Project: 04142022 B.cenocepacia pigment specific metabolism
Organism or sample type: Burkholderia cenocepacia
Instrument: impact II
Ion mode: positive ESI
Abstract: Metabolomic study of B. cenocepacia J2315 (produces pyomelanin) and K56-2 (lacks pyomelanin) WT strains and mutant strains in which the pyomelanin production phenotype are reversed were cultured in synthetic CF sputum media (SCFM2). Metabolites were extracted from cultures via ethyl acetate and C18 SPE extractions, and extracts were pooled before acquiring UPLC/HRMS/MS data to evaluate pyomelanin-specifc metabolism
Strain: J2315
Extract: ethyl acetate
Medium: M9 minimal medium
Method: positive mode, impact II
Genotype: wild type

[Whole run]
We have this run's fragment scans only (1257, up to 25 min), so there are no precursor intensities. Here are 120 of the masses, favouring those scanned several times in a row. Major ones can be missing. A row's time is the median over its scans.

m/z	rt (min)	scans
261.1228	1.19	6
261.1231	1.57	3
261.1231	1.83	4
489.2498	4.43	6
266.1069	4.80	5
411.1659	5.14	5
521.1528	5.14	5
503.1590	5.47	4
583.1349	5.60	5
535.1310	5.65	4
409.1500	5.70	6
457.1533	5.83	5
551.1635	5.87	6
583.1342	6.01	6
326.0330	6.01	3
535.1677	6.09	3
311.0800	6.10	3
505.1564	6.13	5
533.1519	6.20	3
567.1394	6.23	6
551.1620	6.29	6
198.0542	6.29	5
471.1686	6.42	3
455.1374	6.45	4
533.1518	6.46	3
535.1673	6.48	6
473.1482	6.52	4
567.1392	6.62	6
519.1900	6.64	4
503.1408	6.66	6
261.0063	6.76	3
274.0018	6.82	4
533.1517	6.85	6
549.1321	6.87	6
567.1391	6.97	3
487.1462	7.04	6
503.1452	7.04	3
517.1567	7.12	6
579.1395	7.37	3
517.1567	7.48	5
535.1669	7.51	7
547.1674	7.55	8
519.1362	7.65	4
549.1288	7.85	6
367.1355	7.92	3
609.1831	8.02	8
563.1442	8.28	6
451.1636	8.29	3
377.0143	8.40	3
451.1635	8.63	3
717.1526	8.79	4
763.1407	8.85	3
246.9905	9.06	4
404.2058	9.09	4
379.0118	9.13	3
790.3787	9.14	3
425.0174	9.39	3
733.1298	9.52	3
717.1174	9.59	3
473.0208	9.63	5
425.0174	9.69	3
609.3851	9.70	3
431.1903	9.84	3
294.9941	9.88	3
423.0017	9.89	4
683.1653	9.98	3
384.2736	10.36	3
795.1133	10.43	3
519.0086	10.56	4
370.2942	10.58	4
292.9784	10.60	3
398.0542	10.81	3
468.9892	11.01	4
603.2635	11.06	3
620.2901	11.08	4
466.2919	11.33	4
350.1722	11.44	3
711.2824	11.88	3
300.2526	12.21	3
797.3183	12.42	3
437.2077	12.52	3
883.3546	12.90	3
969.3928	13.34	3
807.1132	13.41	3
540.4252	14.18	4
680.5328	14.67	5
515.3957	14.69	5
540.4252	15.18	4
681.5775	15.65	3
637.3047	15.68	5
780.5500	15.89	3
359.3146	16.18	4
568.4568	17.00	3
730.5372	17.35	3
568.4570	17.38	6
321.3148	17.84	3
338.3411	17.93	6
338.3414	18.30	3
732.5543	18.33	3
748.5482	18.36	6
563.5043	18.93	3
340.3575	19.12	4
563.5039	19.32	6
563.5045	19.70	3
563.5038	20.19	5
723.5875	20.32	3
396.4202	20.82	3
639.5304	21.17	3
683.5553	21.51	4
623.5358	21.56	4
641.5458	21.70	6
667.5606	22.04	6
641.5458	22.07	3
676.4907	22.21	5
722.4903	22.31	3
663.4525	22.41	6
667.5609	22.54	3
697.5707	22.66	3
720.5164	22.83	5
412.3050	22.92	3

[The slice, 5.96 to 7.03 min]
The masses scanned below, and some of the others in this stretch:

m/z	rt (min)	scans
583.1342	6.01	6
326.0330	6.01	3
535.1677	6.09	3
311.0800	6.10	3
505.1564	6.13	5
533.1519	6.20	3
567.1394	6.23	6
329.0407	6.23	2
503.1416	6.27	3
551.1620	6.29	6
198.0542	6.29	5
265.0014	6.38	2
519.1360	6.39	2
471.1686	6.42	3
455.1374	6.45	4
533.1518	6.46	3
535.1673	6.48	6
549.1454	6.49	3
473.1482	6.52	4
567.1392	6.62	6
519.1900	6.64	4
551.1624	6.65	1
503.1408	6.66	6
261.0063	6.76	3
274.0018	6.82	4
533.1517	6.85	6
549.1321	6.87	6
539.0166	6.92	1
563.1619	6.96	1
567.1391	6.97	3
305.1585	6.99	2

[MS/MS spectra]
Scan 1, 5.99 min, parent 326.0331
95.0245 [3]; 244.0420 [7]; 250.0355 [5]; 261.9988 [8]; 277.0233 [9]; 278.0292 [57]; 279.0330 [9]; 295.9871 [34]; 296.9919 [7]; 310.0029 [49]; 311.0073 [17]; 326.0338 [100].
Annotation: Mass differences fit CH4S to 278.0292. Tentative formulas, best first: C13H12NO7S+ 0.45. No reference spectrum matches.

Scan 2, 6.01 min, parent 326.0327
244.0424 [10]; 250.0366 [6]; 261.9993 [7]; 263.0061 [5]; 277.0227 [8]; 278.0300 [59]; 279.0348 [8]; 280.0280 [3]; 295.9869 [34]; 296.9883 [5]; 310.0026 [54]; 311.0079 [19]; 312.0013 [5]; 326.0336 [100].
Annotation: Mass differences fit CH4S to 278.0300. Tentative formulas, best first: C13H12NO7S+ 0.67. The first would be C13H11NO7S as [M+H]+. Assuming C13H12NO7S+: fragment formulas: 310.0026 C12H8NO7S+, 295.9869 C11H6NO7S+, 280.0280 C12H10NO5S+. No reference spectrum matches.

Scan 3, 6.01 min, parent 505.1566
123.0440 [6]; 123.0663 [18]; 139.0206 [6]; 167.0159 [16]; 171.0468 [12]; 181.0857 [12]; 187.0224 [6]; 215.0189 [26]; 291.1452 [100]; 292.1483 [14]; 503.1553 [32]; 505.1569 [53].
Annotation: Ion formula probably C23H29N4O5S2+.
Peak formulas, by exact mass:
  m/z 123.0440 C7H7O2+
  m/z 123.0663 C5H7N4+
  m/z 139.0206 C7H7OS+
  m/z 167.0159 C8H7O2S+
  m/z 171.0468 C8H11O2S+
  m/z 181.0857 C10H13O3+

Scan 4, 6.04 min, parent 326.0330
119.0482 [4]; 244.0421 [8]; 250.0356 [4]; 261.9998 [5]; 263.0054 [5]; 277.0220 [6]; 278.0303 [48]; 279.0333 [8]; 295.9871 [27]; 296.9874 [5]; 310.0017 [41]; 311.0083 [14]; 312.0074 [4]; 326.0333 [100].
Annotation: Mass differences fit CH4S to 278.0303. Tentative formulas, best first: C13H12NO7S+ 0.50. The first would be C13H11NO7S as [M+H]+. Assuming C13H12NO7S+: fragments: 310.0017 C12H8NO7S+, 295.9871 C11H6NO7S+, 261.9998 C8H8NO7S+, 119.0482 C8H7O+. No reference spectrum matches.

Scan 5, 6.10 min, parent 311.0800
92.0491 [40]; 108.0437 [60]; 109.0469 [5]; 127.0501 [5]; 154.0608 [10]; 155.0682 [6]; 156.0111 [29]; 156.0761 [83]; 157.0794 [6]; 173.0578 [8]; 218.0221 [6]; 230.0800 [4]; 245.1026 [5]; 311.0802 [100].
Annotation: Putatively Sulfadimethoxine (C12H14N4O4S, [M+H]+): COc1cc(NS(=O)(=O)c2ccc(N)cc2)nc(OC)n1 Alternative with the same formula: Sulfadoxine (COc1ncnc(NS(=O)(=O)c2ccc(N)cc2)c1OC). Class: Benzene and substituted derivatives.
Peak formulas, by exact mass:
  m/z 92.0491 C6H6N+
  m/z 108.0437 C6H6NO+
  m/z 127.0501 C5H7N2O2+
  m/z 154.0608 C6H8N3O2+
  m/z 156.0111 C6H6NO2S+
  m/z 156.0761 C6H10N3O2+
  m/z 218.0221 C6H8N3O4S+ loss of C6H7N
  m/z 245.1026 C12H13N4O2+ loss of H2O2S
  m/z 311.0802 C12H15N4O4S+ precursor

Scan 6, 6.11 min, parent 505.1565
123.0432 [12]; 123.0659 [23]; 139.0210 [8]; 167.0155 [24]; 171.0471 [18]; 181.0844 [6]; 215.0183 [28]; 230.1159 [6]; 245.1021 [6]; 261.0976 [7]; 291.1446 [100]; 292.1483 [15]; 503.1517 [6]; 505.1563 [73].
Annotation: Ion formula probably C23H29N4O5S2+.
Peak formulas, by exact mass:
  m/z 123.0432 C7H7O2+
  m/z 139.0210 C7H7OS+
  m/z 167.0155 C8H7O2S+
  m/z 171.0471 C8H11O2S+
  m/z 181.0844 C10H13O3+
  m/z 230.1159 C14H16NO2+

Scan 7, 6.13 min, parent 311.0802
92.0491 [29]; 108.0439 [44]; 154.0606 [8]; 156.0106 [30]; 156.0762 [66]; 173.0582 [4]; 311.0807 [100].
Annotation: Likely Sulfadimethoxine, COc1cc(NS(=O)(=O)c2ccc(N)cc2)nc(OC)n1 (C12H14N4O4S, [M+H]+). Likely class: Benzene and substituted derivatives.
Ranked candidates for C12H14N4O4S [M+H]+:
  0.77 Sulfadimethoxine, COc1cc(NS(=O)(=O)c2ccc(N)cc2)nc(OC)n1
  0.09 sulphamoprine, COc1cc(OC)nc(NS(=O)(=O)c2ccc(N)cc2)n1
  0.05 Sulfadoxine, COc1ncnc(NS(=O)(=O)c2ccc(N)cc2)c1OC
  0.09 something else
Peak formulas, by exact mass:
  m/z 92.0491 C6H6N+ (*c1ccc(N)cc1)
  m/z 108.0439 C6H6NO+
  m/z 154.0606 C6H8N3O2+ (*Nc1cc(OC)nc(OC)n1)
  m/z 156.0106 C6H6NO2S+ (*S(=O)(=O)c1ccc(N)cc1)
  m/z 156.0762 C6H10N3O2+ (*Nc1cc(OC)nc(OC)n1)
  m/z 311.0807 C12H15N4O4S+ precursor

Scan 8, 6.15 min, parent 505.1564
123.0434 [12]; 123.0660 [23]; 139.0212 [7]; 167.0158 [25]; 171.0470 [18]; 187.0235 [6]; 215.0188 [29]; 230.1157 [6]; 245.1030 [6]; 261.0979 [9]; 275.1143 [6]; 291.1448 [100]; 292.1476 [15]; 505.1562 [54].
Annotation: Ion formula probably C23H29N4O5S2+.
Peak formulas, by exact mass:
  m/z 123.0434 C7H7O2+
  m/z 139.0212 C7H7OS+
  m/z 167.0158 C8H7O2S+
  m/z 171.0470 C8H11O2S+
  m/z 230.1157 C14H16NO2+
  m/z 505.1562 C23H29N4O5S2+ precursor

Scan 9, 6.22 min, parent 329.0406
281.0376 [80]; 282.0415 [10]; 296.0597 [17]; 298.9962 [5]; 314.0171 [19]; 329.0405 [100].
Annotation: Ion formula probably C16H13N2O2S2+.
Peak formulas, by exact mass:
  m/z 281.0376 C15H9N2O2S+ loss of CH4S
  m/z 296.0597 C16H12N2O2S+•
  m/z 314.0171 C15H10N2O2S2+•
  m/z 329.0405 C16H13N2O2S2+ precursor

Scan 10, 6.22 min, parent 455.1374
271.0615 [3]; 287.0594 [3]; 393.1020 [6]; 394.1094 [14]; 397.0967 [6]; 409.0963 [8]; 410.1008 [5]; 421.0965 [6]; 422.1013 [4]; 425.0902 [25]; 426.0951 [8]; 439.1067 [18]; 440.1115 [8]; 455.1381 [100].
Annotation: Mass differences fit C2H6O to 409.0963. Tentative formulas, best first: C22H23N4O5S+ 0.25. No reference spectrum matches.

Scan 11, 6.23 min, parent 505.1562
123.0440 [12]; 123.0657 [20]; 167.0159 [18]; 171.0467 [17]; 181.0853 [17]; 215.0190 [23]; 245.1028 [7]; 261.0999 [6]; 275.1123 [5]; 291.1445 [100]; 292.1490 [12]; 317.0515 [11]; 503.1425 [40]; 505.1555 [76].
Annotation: Ion formula probably C23H29N4O5S2+.
Peak formulas, by exact mass:
  m/z 123.0440 C7H7O2+
  m/z 167.0159 C8H7O2S+
  m/z 171.0467 C8H11O2S+
  m/z 181.0853 C10H13O3+
  m/z 505.1555 C23H29N4O5S2+ precursor

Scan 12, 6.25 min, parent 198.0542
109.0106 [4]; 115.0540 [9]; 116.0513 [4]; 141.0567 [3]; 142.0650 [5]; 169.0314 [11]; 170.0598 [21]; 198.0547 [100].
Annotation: C12H8NO2+; most likely C12H7NO2 as [M+H]+. No structure assigned.
Ranked candidates for C12H7NO2 [M+H]+:
  0.19 3H-Phenoxazin-3-one, O=c1ccc2nc3ccccc3oc-2c1
  0.81 something else
Peak formulas, by exact mass:
  m/z 115.0540 C9H7+ loss of C3HNO2
  m/z 141.0567 C10H7N+•
  m/z 142.0650 C10H8N+ loss of C2O2
  m/z 170.0598 C11H8NO+ loss of CO
  m/z 198.0547 C12H8NO2+ precursor

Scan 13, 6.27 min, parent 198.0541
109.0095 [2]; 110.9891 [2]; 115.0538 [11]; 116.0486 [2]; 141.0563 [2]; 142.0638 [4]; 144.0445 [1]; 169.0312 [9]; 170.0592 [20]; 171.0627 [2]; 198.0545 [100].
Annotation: C12H8NO2+; most likely C12H7NO2 as [M+H]+. No structure assigned.
Ranked candidates for C12H7NO2 [M+H]+:
  0.19 3H-Phenoxazin-3-one, O=c1ccc2nc3ccccc3oc-2c1
  0.81 something else
Peak formulas, by exact mass:
  m/z 115.0538 C9H7+ loss of C3HNO2
  m/z 116.0486 C8H6N+ loss of C4H2O2
  m/z 141.0563 C10H7N+•
  m/z 142.0638 C10H8N+ loss of C2O2
  m/z 144.0445 C9H6NO+ loss of C3H2O
  m/z 170.0592 C11H8NO+ loss of CO
  m/z 198.0545 C12H8NO2+ precursor

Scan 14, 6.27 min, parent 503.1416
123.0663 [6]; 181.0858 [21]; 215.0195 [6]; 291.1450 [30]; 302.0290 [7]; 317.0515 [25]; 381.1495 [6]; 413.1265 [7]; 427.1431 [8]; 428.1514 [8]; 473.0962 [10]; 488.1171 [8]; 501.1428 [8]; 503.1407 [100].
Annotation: Tentative formulas, best first: C19H27N4O10S+ 0.10. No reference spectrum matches.

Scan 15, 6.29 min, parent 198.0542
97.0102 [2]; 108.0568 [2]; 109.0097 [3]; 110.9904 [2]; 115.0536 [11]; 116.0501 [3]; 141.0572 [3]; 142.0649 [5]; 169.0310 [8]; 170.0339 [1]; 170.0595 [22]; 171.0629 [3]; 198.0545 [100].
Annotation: C12H8NO2+; most likely C12H7NO2 as [M+H]+. No structure assigned.
Ranked candidates for C12H7NO2 [M+H]+:
  0.19 3H-Phenoxazin-3-one, O=c1ccc2nc3ccccc3oc-2c1
  0.81 something else
Peak formulas, by exact mass:
  m/z 115.0536 C9H7+ loss of C3HNO2
  m/z 116.0501 C8H6N+ loss of C4H2O2
  m/z 141.0572 C10H7N+•
  m/z 142.0649 C10H8N+ loss of C2O2
  m/z 170.0595 C11H8NO+ loss of CO
  m/z 198.0545 C12H8NO2+ precursor

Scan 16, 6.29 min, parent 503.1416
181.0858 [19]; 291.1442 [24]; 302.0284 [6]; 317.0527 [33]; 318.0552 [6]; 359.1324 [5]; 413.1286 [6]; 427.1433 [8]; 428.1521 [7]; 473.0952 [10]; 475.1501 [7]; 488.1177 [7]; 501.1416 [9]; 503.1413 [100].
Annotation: Tentative formulas, best first: C20H28N2O11P+ 0.12. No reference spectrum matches.

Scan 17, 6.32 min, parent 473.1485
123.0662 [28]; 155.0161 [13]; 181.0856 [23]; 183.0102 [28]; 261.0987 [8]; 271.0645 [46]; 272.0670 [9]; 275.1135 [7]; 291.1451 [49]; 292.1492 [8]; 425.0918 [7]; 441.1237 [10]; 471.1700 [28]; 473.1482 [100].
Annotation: Ion formula probably C22H25N4O6S+.
Peak formulas, by exact mass:
  m/z 123.0662 C5H7N4+
  m/z 155.0161 C7H7O2S+
  m/z 181.0856 C10H13O3+
  m/z 183.0102 C8H7O3S+
  m/z 275.1135 C13H15N4O3+
  m/z 291.1451 C14H19N4O3+
  m/z 425.0918 C20H17N4O5S+
  m/z 441.1237 C21H21N4O5S+ loss of CH4O
  m/z 473.1482 C22H25N4O6S+ precursor

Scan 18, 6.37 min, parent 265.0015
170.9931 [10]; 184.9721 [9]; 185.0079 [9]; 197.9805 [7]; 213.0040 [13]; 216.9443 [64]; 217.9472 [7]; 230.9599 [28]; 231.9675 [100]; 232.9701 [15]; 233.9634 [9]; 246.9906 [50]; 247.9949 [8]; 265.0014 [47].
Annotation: C9H13O3S3+; most likely C9H12O3S3 as [M+H]+. No structure assigned.
Peak formulas, by exact mass:
  m/z 170.9931 C7H7OS2+ loss of C2H6O2S
  m/z 184.9721 C7H5O2S2+
  m/z 185.0079 C8H9OS2+ loss of CH4O2S
  m/z 213.0040 C9H9O2S2+
  m/z 216.9443 C7H5O2S3+
  m/z 230.9599 C8H7O2S3+
  m/z 231.9675 C8H8O2S3+•
  m/z 246.9906 C9H11O2S3+ loss of H2O
  m/z 265.0014 C9H13O3S3+ precursor

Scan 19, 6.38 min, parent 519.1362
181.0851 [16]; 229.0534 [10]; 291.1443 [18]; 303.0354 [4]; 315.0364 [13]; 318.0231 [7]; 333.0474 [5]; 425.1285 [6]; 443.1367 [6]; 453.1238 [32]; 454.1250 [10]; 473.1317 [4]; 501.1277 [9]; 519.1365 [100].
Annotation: Mass differences fit H2O to 501.1277, CH2O2 to 473.1317. No confident formula. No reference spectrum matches.

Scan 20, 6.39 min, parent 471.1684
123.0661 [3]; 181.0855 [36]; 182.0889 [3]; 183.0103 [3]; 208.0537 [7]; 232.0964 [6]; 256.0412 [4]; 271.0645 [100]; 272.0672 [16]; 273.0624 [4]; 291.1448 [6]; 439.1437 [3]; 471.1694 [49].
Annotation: Ion formula probably C23H27N4O5S+.
Peak formulas, by exact mass:
  m/z 181.0855 C10H13O3+
  m/z 208.0537 C9H10N3OS+
  m/z 232.0964 C13H14NO3+
  m/z 256.0412 C14H10NO2S+
  m/z 291.1448 C14H19N4O3+
  m/z 471.1694 C23H27N4O5S+ precursor

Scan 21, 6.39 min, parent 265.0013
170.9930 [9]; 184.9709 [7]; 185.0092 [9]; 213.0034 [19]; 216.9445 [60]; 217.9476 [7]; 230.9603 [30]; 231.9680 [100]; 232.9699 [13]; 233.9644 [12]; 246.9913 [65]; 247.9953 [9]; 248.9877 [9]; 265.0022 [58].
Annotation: C9H13O3S3+; most likely C9H12O3S3 as [M+H]+. No structure assigned. Likely class: Phenols.
Peak formulas, by exact mass:
  m/z 170.9930 C7H7OS2+ loss of C2H6O2S
  m/z 184.9709 C7H5O2S2+
  m/z 185.0092 C8H9OS2+ loss of CH4O2S
  m/z 213.0034 C9H9O2S2+
  m/z 216.9445 C7H5O2S3+
  m/z 230.9603 C8H7O2S3+
  m/z 231.9680 C8H8O2S3+•
  m/z 246.9913 C9H11O2S3+ loss of H2O
  m/z 265.0022 C9H13O3S3+ precursor

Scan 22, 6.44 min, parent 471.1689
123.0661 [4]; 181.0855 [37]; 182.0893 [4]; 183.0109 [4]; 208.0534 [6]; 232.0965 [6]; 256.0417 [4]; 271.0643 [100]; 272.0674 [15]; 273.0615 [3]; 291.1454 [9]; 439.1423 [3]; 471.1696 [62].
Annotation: Ion formula probably C23H27N4O5S+.
Peak formulas, by exact mass:
  m/z 123.0661 C5H7N4+
  m/z 181.0855 C10H13O3+
  m/z 183.0109 C8H7O3S+
  m/z 208.0534 C9H10N3OS+
  m/z 232.0965 C13H14NO3+
  m/z 471.1696 C23H27N4O5S+ precursor

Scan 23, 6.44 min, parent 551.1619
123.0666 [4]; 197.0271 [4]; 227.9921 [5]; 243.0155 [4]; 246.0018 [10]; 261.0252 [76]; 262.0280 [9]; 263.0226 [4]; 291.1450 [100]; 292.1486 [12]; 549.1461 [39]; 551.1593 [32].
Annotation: Tentative formulas, best first: C23H27N4O12+ 0.08. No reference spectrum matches.

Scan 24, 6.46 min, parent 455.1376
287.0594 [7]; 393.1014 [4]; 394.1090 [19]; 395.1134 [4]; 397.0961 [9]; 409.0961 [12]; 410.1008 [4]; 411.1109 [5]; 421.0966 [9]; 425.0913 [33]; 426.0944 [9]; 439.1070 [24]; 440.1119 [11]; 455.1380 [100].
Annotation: Mass differences fit C2H6O to 409.0961. Tentative formulas, best first: C21H27O9S+ 0.11. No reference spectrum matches.

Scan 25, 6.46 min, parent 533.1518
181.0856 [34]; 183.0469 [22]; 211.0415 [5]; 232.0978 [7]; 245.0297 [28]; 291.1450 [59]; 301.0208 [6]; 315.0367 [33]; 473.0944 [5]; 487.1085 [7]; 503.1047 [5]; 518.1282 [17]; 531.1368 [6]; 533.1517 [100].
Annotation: Mass differences fit C2H6O to 487.1085. Tentative formulas, best first: C23H25N4O11+ 0.15. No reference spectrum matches.

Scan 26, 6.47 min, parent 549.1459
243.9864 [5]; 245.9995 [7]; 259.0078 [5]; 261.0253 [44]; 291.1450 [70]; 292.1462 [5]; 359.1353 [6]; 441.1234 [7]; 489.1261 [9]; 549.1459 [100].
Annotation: Mass differences fit C2H4O2 to 489.1261. Tentative formulas, best first: C21H30N2O13P+ 0.34. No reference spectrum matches.

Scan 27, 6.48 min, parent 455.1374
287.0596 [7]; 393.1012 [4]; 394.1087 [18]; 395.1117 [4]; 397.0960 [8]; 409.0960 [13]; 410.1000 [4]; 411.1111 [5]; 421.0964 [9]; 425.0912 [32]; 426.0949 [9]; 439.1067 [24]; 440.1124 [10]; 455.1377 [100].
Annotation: Mass differences fit C2H6O to 409.0960. Tentative formulas, best first: C21H27O9S+ 0.11. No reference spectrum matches.

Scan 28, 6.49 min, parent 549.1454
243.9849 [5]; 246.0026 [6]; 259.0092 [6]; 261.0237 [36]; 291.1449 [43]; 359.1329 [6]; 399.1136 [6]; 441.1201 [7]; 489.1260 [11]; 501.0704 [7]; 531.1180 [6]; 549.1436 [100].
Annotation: Mass differences fit C2H4O2 to 489.1260. Tentative formulas, best first: C21H30N2O13P+ 0.21; C26H26N2NaO10+ 0.14. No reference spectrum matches.

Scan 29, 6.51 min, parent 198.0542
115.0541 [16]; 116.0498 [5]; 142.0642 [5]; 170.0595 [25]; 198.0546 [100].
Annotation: C12H8NO2+; most likely C12H7NO2 as [M+H]+. No structure assigned.
Peak formulas, by exact mass:
  m/z 115.0541 C9H7+ loss of C3HNO2
  m/z 116.0498 C8H6N+ loss of C4H2O2
  m/z 142.0642 C10H8N+ loss of C2O2
  m/z 170.0595 C11H8NO+ loss of CO
  m/z 198.0546 C12H8NO2+ precursor

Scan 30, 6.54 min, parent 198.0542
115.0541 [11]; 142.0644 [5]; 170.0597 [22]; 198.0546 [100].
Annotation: C12H8NO2+; most likely C12H7NO2 as [M+H]+. No structure assigned.
Peak formulas, by exact mass:
  m/z 115.0541 C9H7+ loss of C3HNO2
  m/z 142.0644 C10H8N+ loss of C2O2
  m/z 170.0597 C11H8NO+ loss of CO
  m/z 198.0546 C12H8NO2+ precursor

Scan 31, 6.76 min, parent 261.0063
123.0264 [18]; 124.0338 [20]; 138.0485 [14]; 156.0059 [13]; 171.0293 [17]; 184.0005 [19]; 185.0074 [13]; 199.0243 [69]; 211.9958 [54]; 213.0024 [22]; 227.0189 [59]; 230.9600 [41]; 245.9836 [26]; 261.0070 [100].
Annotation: The ion is C10H13O2S3+. Likely class: Organooxygen compounds.
Peak formulas, by exact mass:
  m/z 123.0264 C7H7S+
  m/z 124.0338 C7H8S+•
  m/z 138.0485 C8H10S+•
  m/z 156.0059 C7H8S2+•
  m/z 171.0293 C8H11S2+ loss of C2H2O2S
  m/z 184.0005 C8H8OS2+•
  m/z 185.0074 C8H9OS2+ loss of C2H4OS
  m/z 199.0243 C9H11OS2+ loss of CH2OS
  m/z 211.9958 C9H8O2S2+•
  m/z 213.0024 C9H9O2S2+ loss of CH4S
  m/z 227.0189 C10H11O2S2+ loss of H2S
  m/z 230.9600 C8H7O2S3+ loss of C2H6
  m/z 245.9836 C9H10O2S3+•
  m/z 261.0070 C10H13O2S3+ precursor

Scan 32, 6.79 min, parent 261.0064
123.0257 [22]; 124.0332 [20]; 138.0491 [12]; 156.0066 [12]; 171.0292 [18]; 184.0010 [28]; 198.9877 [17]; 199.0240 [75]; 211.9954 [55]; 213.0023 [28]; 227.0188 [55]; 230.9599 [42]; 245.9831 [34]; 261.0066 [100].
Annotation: The ion is C10H13O2S3+.
Peak formulas, by exact mass:
  m/z 123.0257 C7H7S+
  m/z 124.0332 C7H8S+•
  m/z 138.0491 C8H10S+•
  m/z 156.0066 C7H8S2+•
  m/z 171.0292 C8H11S2+ loss of C2H2O2S
  m/z 184.0010 C8H8OS2+•
  m/z 198.9877 C8H7O2S2+ loss of C2H6S
  m/z 199.0240 C9H11OS2+ loss of CH2OS
  m/z 211.9954 C9H8O2S2+•
  m/z 213.0023 C9H9O2S2+ loss of CH4S
  m/z 227.0188 C10H11O2S2+ loss of H2S
  m/z 230.9599 C8H7O2S3+ loss of C2H6
  m/z 245.9831 C9H10O2S3+•
  m/z 261.0066 C10H13O2S3+ precursor

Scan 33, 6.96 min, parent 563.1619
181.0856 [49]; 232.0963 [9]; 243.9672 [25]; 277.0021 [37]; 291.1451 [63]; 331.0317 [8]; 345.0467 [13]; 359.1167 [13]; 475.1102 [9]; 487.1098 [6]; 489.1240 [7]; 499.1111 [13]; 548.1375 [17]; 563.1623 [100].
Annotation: Tentative formulas, best first: C22H32N2O13P+ 0.20. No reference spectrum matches.

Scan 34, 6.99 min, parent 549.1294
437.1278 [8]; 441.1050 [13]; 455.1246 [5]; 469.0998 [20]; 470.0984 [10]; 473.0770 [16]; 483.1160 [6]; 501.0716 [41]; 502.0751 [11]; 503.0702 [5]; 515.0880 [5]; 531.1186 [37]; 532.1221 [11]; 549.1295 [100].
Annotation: Best formula C21H18F2N8O8 as [M+H]+; not identified further.
Peak formulas, by exact mass:
  m/z 470.0984 C20H14F2N7O5+ loss of CH5NO3
  m/z 473.0770 C18H11F2N8O6+ loss of C3H8O2
  m/z 501.0716 C19H11F2N8O7+
  m/z 503.0702 C20H13F2N6O8+ loss of CH6N2
  m/z 515.0880 C20H13F2N8O7+
  m/z 531.1186 C21H17F2N8O7+ loss of H2O
  m/z 549.1295 C21H19F2N8O8+ precursor

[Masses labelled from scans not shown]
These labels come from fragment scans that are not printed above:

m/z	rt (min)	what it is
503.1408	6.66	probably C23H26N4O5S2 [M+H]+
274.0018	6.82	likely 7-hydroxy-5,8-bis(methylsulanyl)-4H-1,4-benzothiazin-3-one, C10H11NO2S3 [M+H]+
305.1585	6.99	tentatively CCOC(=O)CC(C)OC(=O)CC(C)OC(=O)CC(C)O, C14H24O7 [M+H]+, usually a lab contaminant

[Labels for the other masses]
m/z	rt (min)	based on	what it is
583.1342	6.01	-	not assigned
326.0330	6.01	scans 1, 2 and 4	not assigned
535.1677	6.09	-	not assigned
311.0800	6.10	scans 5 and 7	putatively Sulfadimethoxine or an isomer, C12H14N4O4S [M+H]+, often an added standard
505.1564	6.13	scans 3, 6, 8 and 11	tentatively C23H29N4O5S2+
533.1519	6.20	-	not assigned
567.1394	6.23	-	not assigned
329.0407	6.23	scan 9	tentatively C16H13N2O2S2+
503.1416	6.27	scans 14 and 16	not assigned
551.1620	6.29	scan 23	not assigned
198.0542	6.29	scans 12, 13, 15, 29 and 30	probably C12H7NO2 [M+H]+
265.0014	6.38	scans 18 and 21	probably C9H12O3S3 [M+H]+
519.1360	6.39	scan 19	not assigned
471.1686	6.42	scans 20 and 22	tentatively C23H27N4O5S+
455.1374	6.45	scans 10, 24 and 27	not assigned
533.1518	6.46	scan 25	not assigned
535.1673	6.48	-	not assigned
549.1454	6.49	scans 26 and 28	not assigned
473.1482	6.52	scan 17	tentatively C22H25N4O6S+
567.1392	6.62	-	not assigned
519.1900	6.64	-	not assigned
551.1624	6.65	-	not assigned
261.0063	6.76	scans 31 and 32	C10H13O2S3+
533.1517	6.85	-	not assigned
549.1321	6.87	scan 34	probably C21H18F2N8O8 [M+H]+
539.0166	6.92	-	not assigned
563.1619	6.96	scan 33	not assigned
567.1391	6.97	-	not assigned